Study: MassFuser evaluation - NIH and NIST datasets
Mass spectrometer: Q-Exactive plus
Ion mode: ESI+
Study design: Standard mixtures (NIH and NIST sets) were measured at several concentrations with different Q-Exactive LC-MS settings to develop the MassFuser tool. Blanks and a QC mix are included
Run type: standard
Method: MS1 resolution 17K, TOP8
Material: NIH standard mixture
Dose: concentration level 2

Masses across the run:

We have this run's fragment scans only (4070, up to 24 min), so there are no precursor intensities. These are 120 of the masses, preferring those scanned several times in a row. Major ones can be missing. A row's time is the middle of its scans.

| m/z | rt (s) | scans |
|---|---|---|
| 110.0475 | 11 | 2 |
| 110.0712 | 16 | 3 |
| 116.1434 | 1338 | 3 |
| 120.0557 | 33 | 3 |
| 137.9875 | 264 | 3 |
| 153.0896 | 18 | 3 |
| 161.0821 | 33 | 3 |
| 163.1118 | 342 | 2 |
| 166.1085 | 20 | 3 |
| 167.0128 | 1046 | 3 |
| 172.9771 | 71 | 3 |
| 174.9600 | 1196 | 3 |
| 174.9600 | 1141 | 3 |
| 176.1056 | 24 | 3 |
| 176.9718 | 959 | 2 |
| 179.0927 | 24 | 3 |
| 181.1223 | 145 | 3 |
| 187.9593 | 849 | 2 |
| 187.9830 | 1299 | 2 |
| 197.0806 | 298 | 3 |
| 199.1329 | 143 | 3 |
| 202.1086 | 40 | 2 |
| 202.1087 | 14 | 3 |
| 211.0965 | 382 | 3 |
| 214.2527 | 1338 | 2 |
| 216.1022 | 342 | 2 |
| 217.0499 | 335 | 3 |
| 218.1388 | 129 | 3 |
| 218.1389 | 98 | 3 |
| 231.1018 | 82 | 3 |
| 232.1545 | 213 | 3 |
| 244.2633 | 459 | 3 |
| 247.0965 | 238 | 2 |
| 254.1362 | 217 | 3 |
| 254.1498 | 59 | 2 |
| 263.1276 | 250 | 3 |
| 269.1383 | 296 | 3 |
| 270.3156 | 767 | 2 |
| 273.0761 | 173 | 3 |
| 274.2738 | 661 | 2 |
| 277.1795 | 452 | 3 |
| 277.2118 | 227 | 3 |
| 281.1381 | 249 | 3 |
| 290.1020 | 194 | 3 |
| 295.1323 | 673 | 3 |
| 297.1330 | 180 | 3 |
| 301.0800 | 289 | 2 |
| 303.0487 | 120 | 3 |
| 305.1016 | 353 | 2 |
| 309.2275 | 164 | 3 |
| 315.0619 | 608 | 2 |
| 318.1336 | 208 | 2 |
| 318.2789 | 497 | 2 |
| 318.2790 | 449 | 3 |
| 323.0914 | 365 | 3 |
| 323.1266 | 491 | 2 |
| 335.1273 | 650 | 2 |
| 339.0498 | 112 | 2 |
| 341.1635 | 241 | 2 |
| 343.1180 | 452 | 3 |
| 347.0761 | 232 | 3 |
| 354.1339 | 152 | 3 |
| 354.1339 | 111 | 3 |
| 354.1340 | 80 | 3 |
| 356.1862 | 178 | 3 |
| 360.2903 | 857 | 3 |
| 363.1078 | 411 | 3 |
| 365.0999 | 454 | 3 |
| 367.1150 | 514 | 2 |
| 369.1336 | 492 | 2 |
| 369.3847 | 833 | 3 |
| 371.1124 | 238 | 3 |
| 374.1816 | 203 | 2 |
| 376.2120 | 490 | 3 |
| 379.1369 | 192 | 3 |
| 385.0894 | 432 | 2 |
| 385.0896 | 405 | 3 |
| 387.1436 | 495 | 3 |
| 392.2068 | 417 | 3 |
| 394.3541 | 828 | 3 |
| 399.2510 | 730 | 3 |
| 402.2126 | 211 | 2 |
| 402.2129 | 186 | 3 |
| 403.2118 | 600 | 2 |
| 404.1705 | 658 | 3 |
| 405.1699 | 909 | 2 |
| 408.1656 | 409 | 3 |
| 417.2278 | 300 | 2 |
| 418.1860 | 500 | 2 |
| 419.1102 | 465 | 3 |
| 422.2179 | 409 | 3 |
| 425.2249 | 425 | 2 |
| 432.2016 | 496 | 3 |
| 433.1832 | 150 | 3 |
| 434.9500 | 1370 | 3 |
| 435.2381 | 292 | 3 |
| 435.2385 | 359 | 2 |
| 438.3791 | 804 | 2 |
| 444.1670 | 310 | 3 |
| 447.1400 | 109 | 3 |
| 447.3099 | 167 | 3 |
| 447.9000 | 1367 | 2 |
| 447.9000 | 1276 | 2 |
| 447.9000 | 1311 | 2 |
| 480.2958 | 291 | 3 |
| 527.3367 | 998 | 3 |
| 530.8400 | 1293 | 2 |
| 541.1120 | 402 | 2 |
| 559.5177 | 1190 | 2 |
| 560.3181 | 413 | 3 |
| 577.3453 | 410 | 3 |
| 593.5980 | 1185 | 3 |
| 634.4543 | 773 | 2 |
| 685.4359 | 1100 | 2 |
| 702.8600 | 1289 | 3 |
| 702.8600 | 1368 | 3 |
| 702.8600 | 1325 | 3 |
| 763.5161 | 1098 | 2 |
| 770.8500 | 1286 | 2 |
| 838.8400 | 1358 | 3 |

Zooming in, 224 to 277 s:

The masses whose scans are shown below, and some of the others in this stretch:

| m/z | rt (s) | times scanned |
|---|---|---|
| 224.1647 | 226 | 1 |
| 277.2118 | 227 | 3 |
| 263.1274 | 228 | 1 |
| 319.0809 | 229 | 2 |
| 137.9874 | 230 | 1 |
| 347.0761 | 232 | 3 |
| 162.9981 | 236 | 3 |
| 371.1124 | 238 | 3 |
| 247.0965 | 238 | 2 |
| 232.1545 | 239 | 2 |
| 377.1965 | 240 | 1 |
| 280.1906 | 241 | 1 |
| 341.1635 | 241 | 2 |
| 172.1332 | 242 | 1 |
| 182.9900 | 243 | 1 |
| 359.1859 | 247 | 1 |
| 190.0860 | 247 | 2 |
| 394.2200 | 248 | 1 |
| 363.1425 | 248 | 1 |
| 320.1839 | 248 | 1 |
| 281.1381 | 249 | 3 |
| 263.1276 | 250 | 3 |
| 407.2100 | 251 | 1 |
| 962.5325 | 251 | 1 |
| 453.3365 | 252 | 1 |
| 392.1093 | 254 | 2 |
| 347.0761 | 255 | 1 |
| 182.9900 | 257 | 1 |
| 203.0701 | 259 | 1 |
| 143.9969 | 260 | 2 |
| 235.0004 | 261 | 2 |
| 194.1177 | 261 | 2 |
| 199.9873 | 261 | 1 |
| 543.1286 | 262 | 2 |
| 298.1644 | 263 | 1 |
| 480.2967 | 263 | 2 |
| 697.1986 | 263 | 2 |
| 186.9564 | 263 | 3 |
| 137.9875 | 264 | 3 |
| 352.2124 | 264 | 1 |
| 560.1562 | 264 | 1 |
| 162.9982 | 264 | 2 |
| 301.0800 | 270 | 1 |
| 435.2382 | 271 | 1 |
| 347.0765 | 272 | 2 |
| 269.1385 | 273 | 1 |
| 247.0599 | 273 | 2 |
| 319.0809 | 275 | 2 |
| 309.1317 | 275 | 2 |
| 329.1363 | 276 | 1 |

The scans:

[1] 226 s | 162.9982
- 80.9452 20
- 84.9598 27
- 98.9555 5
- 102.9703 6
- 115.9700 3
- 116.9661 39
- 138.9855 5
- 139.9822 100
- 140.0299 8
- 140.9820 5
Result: Reads as inorganic or metal-containing ion. Estimated probability 0.80.

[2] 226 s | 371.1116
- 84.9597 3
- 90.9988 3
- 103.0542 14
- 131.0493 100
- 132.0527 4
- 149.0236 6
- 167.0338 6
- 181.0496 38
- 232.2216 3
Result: Ion C20H19O7+, likely [M+H]+ of C20H18O7; structure open. Estimated probability 0.80.
Fragment ions:
- 181.0496 = C9H9O4+
- 167.0338 = C8H7O4+
- 149.0236 = C8H5O3+
- 131.0493 = C9H7O+
- 103.0542 = C8H7+

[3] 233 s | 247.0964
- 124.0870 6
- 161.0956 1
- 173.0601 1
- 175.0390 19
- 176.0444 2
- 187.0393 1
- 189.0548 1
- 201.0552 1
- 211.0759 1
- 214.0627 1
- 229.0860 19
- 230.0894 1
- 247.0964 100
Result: Ion C14H15O4+, likely [M+H]+ of C14H14O4; structure open. Estimated probability 0.94. Likely class: Coumarins and derivatives.
Candidates for C14H14O4 [M+H]+, with the chance of each:
- CC1(C)Oc2ccc3ccc(=O)oc3c2CC1O 0.28
- columbianetin, CC(C)(O)C1Cc2c(ccc3ccc(=O)oc23)O1 0.14
- CC1(CO)CCc2c(ccc3ccc(=O)oc23)O1 0.11
- CC(CO)C1Cc2c(ccc3ccc(=O)oc23)O1 (in silico) 0.08
- CC1(C)OC1Cc1c(O)ccc2ccc(=O)oc12 0.03
- other 0.36
Fragment ions:
- 247.0964 = precursor
- 229.0860 = C14H13O3+ (H2O lost)
- 211.0759 = C14H11O2+ (2 H2O lost)
- 201.0552 = C12H9O3+ (C2H6O lost)
- 189.0548 = C11H9O3+ (C3H6O lost)
- 187.0393 = C11H7O3+ (C3H8O lost)
- 175.0390 = C10H7O3+ (C4H8O lost)
- 161.0956 = C11H13O+ (C3H2O3 lost)

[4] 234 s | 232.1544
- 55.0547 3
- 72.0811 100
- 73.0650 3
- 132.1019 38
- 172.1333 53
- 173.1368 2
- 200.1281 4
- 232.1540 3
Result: methyl 2-[(2-hydroxy-3-methylbutanoyl)amino]-3-methylbutanoate [IIN-based: Match], C11H21NO4, [M+H]+, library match (level 2). SMILES COC(=O)C(NC(=O)C(O)C(C)C)C(C)C. Compound class: Carboxylic acids and derivatives.
Fragment ions:
- 232.1540 = precursor
- 200.1281 = C10H18NO3+ (CH4O lost)
- 172.1333 = C9H18NO2+ (*C(NC(=O)C(O)C(C)C)C(C)C)
- 132.1019 = C6H14NO2+ (*NC(C(=O)OC)C(C)C)
- 73.0650 = C4H9O+ (*C(O)C(C)C)
- 72.0811 = C4H10N+ valine immonium
- 55.0547 = C4H7+

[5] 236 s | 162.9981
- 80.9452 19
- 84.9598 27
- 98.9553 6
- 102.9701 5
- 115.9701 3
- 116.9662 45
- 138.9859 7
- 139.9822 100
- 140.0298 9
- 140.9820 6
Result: Reads as inorganic or metal-containing ion. Estimated probability 0.80.

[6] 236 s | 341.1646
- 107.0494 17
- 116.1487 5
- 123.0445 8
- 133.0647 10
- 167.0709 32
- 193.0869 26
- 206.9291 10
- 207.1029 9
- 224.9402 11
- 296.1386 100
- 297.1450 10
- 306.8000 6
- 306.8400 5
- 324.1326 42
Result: By mass alone: 167.0709 C9H11O3+, 123.0445 C7H7O2+, 107.0494 C7H7O+.

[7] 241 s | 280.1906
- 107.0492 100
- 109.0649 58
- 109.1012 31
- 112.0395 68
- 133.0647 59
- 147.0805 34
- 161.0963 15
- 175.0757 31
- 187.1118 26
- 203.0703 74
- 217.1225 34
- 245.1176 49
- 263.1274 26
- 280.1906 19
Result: By mass alone: 112.0395 C5H6NO2+, 109.1012 C8H13+, 109.0649 C7H9O+, 107.0492 C7H7O+.

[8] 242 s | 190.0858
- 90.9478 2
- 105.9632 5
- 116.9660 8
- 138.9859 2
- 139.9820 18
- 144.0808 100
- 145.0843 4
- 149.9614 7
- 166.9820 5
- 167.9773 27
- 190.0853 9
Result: Tentative composition C11H12NO2+. Estimated probability 0.62. Likely class: Indoles and derivatives.
Fragment ions:
- 190.0853 = precursor
- 144.0808 = C10H10N+ (CH2O2 lost)

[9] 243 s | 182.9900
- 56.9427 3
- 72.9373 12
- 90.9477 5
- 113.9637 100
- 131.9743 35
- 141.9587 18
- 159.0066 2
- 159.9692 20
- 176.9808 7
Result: Reads as inorganic or metal-containing ion. Estimated probability 0.80.

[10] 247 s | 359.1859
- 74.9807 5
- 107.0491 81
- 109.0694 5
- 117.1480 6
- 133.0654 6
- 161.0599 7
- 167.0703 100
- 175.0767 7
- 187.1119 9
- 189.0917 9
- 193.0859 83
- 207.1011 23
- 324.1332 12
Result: Ion formula C21H27O5+; adduct and structure open. Estimated probability 1.00. Likely class: Diarylheptanoids.
Fragment ions:
- 207.1011 = C12H15O3+
- 193.0859 = C11H13O3+
- 189.0917 = C12H13O2+
- 187.1119 = C13H15O+
- 167.0703 = C9H11O3+
- 161.0599 = C10H9O2+
- 133.0654 = C9H9O+
- 107.0491 = C7H7O+

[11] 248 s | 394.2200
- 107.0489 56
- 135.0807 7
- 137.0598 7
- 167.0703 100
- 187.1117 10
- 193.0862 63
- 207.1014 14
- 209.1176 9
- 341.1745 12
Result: [M+NH4]+ of C21H28O6; best candidate, uncertain: Diarylcomosol III, COc1cc(CCC(O)CC(O)CCc2ccc(O)cc2)cc(OC)c1O. Estimated probability 0.65. Likely class: Diarylheptanoids.
Candidates for C21H28O6 [M+NH4]+, with the chance of each:
- Diarylcomosol III, COc1cc(CCC(O)CC(O)CCc2ccc(O)cc2)cc(OC)c1O 0.65
- other 0.35
Fragment ions:
- 341.1745 = C21H25O4+ (2 H2O + NH3 lost)
- 209.1176 = C12H17O3+
- 207.1014 = C12H15O3+
- 193.0862 = C11H13O3+
- 187.1117 = C13H15O+
- 167.0703 = C9H11O3+
- 137.0598 = C8H9O2+
- 135.0807 = C9H11O+
- 107.0489 = C7H7O+

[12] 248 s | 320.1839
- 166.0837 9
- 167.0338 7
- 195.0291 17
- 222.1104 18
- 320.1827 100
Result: Ion C16H27NNaO4+, likely [M+Na]+ of C16H27NO4; structure open. Estimated probability 0.98.
Fragment ions:
- 320.1827 = precursor
- 222.1104 = C10H17NNaO3+ (C6H10O lost)
- 167.0338 = C8H7O4+
- 166.0837 = C7H13NNaO2+

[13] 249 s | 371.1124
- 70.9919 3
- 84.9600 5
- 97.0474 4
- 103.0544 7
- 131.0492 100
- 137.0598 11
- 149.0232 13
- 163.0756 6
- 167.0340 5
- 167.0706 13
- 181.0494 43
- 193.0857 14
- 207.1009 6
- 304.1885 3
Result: Ion formula C20H19O7+; adduct and structure open. Estimated probability 0.98.
Fragment ions:
- 207.1009 = C12H15O3+
- 193.0857 = C11H13O3+
- 181.0494 = C9H9O4+
- 167.0706 = C9H11O3+
- 167.0340 = C8H7O4+
- 163.0756 = C10H11O2+
- 149.0232 = C8H5O3+
- 137.0598 = C8H9O2+
- 131.0492 = C9H7O+
- 103.0544 = C8H7+

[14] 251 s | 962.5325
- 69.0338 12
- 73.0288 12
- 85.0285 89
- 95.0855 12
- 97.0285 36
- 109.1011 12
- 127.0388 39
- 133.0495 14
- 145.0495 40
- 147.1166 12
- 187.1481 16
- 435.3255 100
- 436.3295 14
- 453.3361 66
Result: C47H76O19, [M+NH4]+, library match (level 2). SMILES CC(=CCCC(C)C1CC(O)C2(C)C3CCC4C(C)(C)C(OC5OC(COC6OCC(O)C(O)C6O)C(O)C(O)C5O)CCC45CC35CC(O)C12C)C(=O)OC1OC(CO)C(O)C(O)C1O No standard was run, so an isomer is possible. Compound class: Steroids and steroid derivatives.
Fragment ions:
- 453.3361 = C30H45O3+
- 435.3255 = C30H43O2+
- 187.1481 = C14H19+
- 147.1166 = C11H15+
- 145.0495 = C6H9O4+
- 133.0495 = C5H9O4+
- 127.0388 = C6H7O3+
- 109.1011 = C8H13+
- 97.0285 = C5H5O2+
- 95.0855 = C7H11+
- 85.0285 = C4H5O2+
- 73.0288 = C3H5O2+
- 69.0338 = C4H5O+

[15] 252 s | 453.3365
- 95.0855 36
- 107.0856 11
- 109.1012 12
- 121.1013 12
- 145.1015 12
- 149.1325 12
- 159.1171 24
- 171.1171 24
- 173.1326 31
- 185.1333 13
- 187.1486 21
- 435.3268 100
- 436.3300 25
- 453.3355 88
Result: Ion formula C30H45O3+; adduct and structure open. Estimated probability 1.00.
Fragment ions:
- 453.3355 = precursor
- 435.3268 = C30H43O2+ (H2O lost)
- 187.1486 = C14H19+
- 185.1333 = C14H17+
- 173.1326 = C13H17+
- 171.1171 = C13H15+
- 159.1171 = C12H15+
- 149.1325 = C11H17+
- 145.1015 = C11H13+
- 121.1013 = C9H13+
- 109.1012 = C8H13+
- 107.0856 = C8H11+
- 95.0855 = C7H11+

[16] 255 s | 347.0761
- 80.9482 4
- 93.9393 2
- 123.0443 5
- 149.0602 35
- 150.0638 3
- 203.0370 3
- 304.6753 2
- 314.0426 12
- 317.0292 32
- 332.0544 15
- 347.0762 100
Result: Ion formula C17H15O8+; adduct and structure open. Estimated probability 1.00.
Fragment ions:
- 347.0762 = precursor
- 332.0544 = C16H12O8+•
- 317.0292 = C15H9O8+ (C2H6 lost)
- 314.0426 = C16H10O7+•
- 149.0602 = C9H9O2+
- 123.0443 = C7H7O2+

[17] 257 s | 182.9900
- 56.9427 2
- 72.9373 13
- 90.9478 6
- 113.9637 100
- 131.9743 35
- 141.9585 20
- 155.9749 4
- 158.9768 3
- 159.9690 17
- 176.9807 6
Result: Reads as inorganic or metal-containing ion. Estimated probability 0.80.

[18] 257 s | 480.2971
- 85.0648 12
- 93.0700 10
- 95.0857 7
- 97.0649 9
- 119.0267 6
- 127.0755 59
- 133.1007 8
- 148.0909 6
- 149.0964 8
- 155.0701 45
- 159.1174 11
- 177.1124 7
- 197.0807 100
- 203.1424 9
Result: Tentative composition C26H42NO7+. Estimated probability 0.90.
Fragment ions:
- 203.1424 = C14H19O+
- 197.0807 = C10H13O4+
- 159.1174 = C12H15+
- 155.0701 = C8H11O3+
- 149.0964 = C10H13O+
- 133.1007 = C10H13+
- 127.0755 = C7H11O2+
- 97.0649 = C6H9O+
- 95.0857 = C7H11+
- 93.0700 = C7H9+
- 85.0648 = C5H9O+

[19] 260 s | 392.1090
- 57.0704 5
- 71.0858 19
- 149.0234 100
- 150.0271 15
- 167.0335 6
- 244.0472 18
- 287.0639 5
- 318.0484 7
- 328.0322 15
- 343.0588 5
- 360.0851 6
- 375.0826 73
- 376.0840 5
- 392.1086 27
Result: Formula only (level 4): ion C17H18N3O8+; adduct uncertain.
Fragment ions:
- 392.1086 = precursor
- 375.0826 = C17H15N2O8+ (NH3 lost)
- 328.0322 = C15H8N2O7+•
- 244.0472 = C12H8N2O4+•
- 167.0335 = C8H7O4+
- 149.0234 = C8H5O3+
- 71.0858 = C5H11+
- 57.0704 = C4H9+

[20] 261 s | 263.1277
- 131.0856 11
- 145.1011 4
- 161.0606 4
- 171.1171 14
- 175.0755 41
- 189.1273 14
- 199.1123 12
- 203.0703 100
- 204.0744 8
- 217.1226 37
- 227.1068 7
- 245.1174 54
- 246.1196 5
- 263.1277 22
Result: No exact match. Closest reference: 2-(hydroxymethyl)-3-(3-oxo-5-propan-2-yl-4,5,6,7-tetrahydro-1H-2-benzofuran-4-yl)prop-2-enoic acid, CC(C)C1CCC2=C(C(=O)OC2)C1C=C(CO)C(=O)O ([M+H]+ 281.1384), shifted by -18.0106 (-H2O). That gives C15H19O4+. Reads as water lost: an anhydro form, or an in-source dehydration ion of the same compound. The link is tentative.
Fragment ions:
- 263.1277 = precursor
- 245.1174 = C15H17O3+ (H2O lost)
- 227.1068 = C15H15O2+ (2 H2O lost)
- 217.1226 = C14H17O2+ (CH2O2 lost)
- 203.0703 = C12H11O3+ (C3H8O lost)
- 199.1123 = C14H15O+ (CH2O2 + H2O lost)
- 189.1273 = C13H17O+ (C2H2O3 lost)
- 175.0755 = C11H11O2+ (C4H8O2 lost)
- 171.1171 = C13H15+ (C2H4O4 lost)
- 161.0606 = C10H9O2+
- 145.1011 = C11H13+
- 131.0856 = C10H11+

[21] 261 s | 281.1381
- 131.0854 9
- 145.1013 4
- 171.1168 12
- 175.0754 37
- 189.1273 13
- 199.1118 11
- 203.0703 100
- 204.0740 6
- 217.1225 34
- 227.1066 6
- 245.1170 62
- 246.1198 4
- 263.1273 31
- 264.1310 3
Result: Ion C15H21O5+, likely [M+H]+ of C15H20O5; structure open. Estimated probability 0.99. Likely class: Prenol lipids.
Candidates for C15H20O5 [M+H]+, with the chance of each:
- Koningic acid, CC(C)C1CCC2(CO2)C2C(=O)OCC(C(=O)O)=CC12 0.45
- CC(C)C1CCC2=C(C(=O)OC2)C1C=C(CO)C(=O)O 0.35
- other 0.20
Fragment ions:
- 263.1273 = C15H19O4+ (H2O lost)
- 245.1170 = C15H17O3+ (2 H2O lost)
- 227.1066 = C15H15O2+ (3 H2O lost)
- 217.1225 = C14H17O2+ (CH2O2 + H2O lost)
- 203.0703 = C12H11O3+
- 199.1118 = C14H15O+
- 189.1273 = C13H17O+ (C2H4O4 lost)
- 175.0754 = C11H11O2+
- 171.1168 = C13H15+
- 145.1013 = C11H13+
- 131.0854 = C10H11+

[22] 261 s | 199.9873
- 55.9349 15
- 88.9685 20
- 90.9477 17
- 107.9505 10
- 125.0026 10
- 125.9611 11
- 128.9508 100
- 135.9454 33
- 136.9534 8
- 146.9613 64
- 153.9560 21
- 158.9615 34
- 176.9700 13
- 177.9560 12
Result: Reads as inorganic or metal-containing ion. Estimated probability 0.80.

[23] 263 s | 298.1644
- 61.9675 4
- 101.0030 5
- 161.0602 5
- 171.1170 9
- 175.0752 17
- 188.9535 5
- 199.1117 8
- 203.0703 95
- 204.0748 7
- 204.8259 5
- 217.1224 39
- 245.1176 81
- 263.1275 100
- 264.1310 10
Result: Ion C15H24NO5+, likely [M+NH4]+ of C15H20O5; structure open. Estimated probability 0.99. Likely class: Prenol lipids.
Candidates for C15H20O5 [M+NH4]+, with the chance of each:
- Koningic acid, CC(C)C1CCC2(CO2)C2C(=O)OCC(C(=O)O)=CC12 0.12
- CC(C)C1CCC2=C(C(=O)OC2)C1C=C(CO)C(=O)O 0.04
- other 0.84
Fragment ions:
- 263.1275 = C15H19O4+ (H2O + NH3 lost)
- 245.1176 = C15H17O3+ (2 H2O + NH3 lost)
- 217.1224 = C14H17O2+
- 203.0703 = C12H11O3+
- 199.1117 = C14H15O+
- 171.1170 = C13H15+
- 161.0602 = C10H9O2+

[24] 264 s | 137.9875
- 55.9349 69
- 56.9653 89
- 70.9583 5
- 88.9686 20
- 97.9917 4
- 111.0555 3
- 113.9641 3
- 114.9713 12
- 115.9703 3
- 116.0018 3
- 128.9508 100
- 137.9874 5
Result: Reads as inorganic or metal-containing ion. Estimated probability 0.80.

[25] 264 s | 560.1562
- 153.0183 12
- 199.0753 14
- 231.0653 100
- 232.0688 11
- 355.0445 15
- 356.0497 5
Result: Level 2: C30H22O10 | [M+NH4]+ | O=C1Oc2cc(O)cc(O)c2C(c2ccc(O)cc2)C1C1C(=O)Oc2cc(O)cc(O)c2C1c1ccc(O)cc1. (Phenylpropanoids and polyketides / Neoflavonoids).
Fragment ions:
- 355.0445 = C18H11O8+
- 231.0653 = C13H11O4+
- 199.0753 = C13H11O2+
- 153.0183 = C7H5O4+

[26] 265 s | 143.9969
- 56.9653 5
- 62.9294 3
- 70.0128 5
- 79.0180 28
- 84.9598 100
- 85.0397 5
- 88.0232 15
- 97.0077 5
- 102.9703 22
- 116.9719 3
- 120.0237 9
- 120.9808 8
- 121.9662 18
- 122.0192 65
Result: Reads as inorganic or metal-containing ion. This scan alone may not settle the call. Estimated probability 0.78.

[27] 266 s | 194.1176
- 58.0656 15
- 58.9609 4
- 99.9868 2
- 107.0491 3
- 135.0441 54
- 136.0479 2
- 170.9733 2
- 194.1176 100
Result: [M]+ of C11H16NO2; best candidate, uncertain: (4-carboxyphenyl)methyl-trimethylazanium, C[N+](C)(C)Cc1ccc(C(=O)O)cc1. Estimated probability 0.57.
Candidates for C11H16NO2 [M]+, with the chance of each:
- (4-carboxyphenyl)methyl-trimethylazanium, C[N+](C)(C)Cc1ccc(C(=O)O)cc1 0.57
- (3-carboxyphenyl)methyl-trimethylazanium, C[N+](C)(C)Cc1cccc(C(=O)O)c1 0.06
- other 0.37
Fragment ions:
- 194.1176 = precursor
- 135.0441 = C8H7O2+ (C3H9N lost)
- 107.0491 = C7H7O+ (C4H9NO lost)
- 58.0656 = C3H8N+

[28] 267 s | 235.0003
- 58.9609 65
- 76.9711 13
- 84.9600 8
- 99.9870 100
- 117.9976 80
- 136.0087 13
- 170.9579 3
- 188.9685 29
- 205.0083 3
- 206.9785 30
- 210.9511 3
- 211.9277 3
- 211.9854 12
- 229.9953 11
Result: Reads as inorganic or metal-containing ion. Estimated probability 0.80.

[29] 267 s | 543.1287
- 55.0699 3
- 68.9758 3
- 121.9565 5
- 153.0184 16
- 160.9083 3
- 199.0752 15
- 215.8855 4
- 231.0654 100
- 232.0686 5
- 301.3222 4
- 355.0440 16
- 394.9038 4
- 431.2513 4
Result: Comes out with scan 25, and the two masses fit one molecule, C30H22O10, as [M+NH4]+ there and [M+H]+ here. [M+H]+ of C30H22O10; best candidate, uncertain: O=C1Oc2cc(O)cc(O)c2C(c2ccc(O)cc2)C1C1C(=O)Oc2cc(O)cc(O)c2C1c1ccc(O)cc1. Estimated probability 0.52. Likely class: Neoflavonoids.
Candidates for C30H22O10 [M+H]+, with the chance of each:
- O=C1Oc2cc(O)cc(O)c2C(c2ccc(O)cc2)C1C1C(=O)Oc2cc(O)cc(O)c2C1c1ccc(O)cc1 0.52
- Chamaejasmin, O=C1c2c(O)cc(O)cc2OC(c2ccc(O)cc2)C1C1C(=O)c2c(O)cc(O)cc2OC1c1ccc(O)cc1 0.04
- other 0.44
Fragment ions:
- 355.0440 = C18H11O8+
- 231.0654 = C13H11O4+
- 199.0752 = C13H11O2+
- 153.0184 = C7H5O4+

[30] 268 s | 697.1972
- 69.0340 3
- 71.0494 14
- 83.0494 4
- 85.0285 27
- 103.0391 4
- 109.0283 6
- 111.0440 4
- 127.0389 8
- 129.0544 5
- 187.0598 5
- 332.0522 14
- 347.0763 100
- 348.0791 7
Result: Ion formula C31H37O18+; adduct and structure open. Estimated probability 1.00. Likely class: Flavonoids.
Fragment ions:
- 347.0763 = C17H15O8+
- 332.0522 = C16H12O8+•
- 187.0598 = C8H11O5+
- 129.0544 = C6H9O3+
- 127.0389 = C6H7O3+
- 111.0440 = C6H7O2+
- 109.0283 = C6H5O2+
- 103.0391 = C4H7O3+
- 85.0285 = C4H5O2+
- 71.0494 = C4H7O+

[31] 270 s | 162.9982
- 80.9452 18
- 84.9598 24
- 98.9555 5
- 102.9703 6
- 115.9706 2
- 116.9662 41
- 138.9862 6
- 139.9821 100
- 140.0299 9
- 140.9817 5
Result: Reads as inorganic or metal-containing ion. Estimated probability 0.80.

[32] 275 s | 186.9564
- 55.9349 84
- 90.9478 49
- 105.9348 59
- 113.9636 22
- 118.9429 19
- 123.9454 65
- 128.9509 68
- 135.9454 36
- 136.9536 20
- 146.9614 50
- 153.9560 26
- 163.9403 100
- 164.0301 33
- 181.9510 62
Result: Reads as inorganic or metal-containing ion. Estimated probability 0.80.

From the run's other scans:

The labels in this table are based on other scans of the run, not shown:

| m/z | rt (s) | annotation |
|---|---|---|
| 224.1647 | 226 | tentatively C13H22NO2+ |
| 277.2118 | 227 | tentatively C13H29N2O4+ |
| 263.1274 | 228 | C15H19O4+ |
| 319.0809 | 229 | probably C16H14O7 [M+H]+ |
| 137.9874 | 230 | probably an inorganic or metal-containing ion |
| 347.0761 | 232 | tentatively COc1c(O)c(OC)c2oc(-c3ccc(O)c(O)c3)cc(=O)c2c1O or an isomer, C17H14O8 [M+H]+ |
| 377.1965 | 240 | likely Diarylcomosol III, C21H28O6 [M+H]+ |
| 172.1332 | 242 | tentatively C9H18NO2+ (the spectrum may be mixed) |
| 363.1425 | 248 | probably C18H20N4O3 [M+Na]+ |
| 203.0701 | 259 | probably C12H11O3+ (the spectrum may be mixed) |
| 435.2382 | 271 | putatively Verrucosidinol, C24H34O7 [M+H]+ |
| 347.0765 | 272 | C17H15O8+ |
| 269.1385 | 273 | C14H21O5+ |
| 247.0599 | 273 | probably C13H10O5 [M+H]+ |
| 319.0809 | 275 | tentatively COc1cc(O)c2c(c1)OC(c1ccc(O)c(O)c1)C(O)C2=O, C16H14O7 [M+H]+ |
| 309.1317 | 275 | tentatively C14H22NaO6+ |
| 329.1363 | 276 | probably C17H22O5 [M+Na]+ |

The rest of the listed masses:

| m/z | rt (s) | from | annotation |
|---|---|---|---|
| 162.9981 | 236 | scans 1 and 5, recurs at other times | probably an inorganic or metal-containing ion (perhaps background, or a peak's tail) |
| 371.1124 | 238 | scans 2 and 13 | probably C20H18O7 [M+H]+ |
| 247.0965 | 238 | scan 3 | probably C14H14O4 [M+H]+ |
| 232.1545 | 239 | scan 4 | putatively methyl 2-[(2-hydroxy-3-methylbutanoyl)amino]-3-methylbutanoate [IIN-based: Match], C11H21NO4 [M+H]+ |
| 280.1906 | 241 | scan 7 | unknown |
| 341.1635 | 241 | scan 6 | unknown |
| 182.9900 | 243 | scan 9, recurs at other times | probably an inorganic or metal-containing ion (perhaps background, or a peak's tail) |
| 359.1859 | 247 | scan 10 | C21H27O5+ |
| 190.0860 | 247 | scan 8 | tentatively C11H12NO2+ |
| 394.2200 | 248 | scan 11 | tentatively Diarylcomosol III, C21H28O6 [M+NH4]+ |
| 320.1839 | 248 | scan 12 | probably C16H27NO4 [M+Na]+ |
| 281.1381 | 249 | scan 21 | probably C15H20O5 [M+H]+ |
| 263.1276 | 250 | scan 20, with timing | probably [M+H-H2O]+ of the molecule that gives 281.1381 (C15H20O5) |
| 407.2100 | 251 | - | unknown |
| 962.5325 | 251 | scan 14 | putatively CC(=CCCC(C)C1CC(O)C2(C)C3CCC4C(C)(C)C(OC5OC(COC6OCC(O)C(O)C6O)C(O)C(O)C5O)CCC45CC35CC(O)C12C)C(=O)OC1OC(CO)C(O)C(O)C1O or an isomer, C47H76O19 [M+NH4]+ |
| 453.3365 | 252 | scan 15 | C30H45O3+ |
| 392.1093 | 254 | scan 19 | C17H18N3O8+ |
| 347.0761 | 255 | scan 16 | C17H15O8+ |
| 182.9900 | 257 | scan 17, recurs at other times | probably an inorganic or metal-containing ion (perhaps background, or a peak's tail) |
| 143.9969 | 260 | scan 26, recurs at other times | probably an inorganic or metal-containing ion (perhaps background, or a peak's tail) |
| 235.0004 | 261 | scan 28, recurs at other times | probably an inorganic or metal-containing ion (perhaps background, or a peak's tail) |
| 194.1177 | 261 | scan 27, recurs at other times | tentatively (4-carboxyphenyl)methyl-trimethylazanium, C11H16NO2 [M]+, usually a lab contaminant (perhaps background, or a peak's tail) |
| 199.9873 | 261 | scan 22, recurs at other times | probably an inorganic or metal-containing ion (perhaps background, or a peak's tail) |
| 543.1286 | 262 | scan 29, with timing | probably [M+H]+ of the molecule that gives 560.1562 (C30H22O10) |
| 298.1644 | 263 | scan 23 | probably C15H20O5 [M+NH4]+ |
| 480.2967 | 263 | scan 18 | tentatively C26H42NO7+ |
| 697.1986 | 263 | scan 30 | C31H37O18+ |
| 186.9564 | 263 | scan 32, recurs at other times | probably an inorganic or metal-containing ion (perhaps background, or a peak's tail) |
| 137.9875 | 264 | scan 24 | probably an inorganic or metal-containing ion |
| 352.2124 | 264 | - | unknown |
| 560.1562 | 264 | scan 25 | putatively O=C1Oc2cc(O)cc(O)c2C(c2ccc(O)cc2)C1C1C(=O)Oc2cc(O)cc(O)c2C1c1ccc(O)cc1, C30H22O10 [M+NH4]+ |
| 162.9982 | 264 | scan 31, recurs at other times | probably an inorganic or metal-containing ion (perhaps background, or a peak's tail) |
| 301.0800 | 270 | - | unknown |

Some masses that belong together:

- At 249 s, 2 masses probably come from one molecule, C15H20O5: 281.1381 [M+H]+ and 263.1276 [M+H-H2O]+.
- At 264 s, 2 masses probably come from one molecule, putatively O=C1Oc2cc(O)cc(O)c2C(c2ccc(O)cc2)C1C1C(=O)Oc2cc(O)cc(O)c2C1c1ccc(O)cc1 (C30H22O10): 560.1562 [M+NH4]+ and 543.1286 [M+H]+.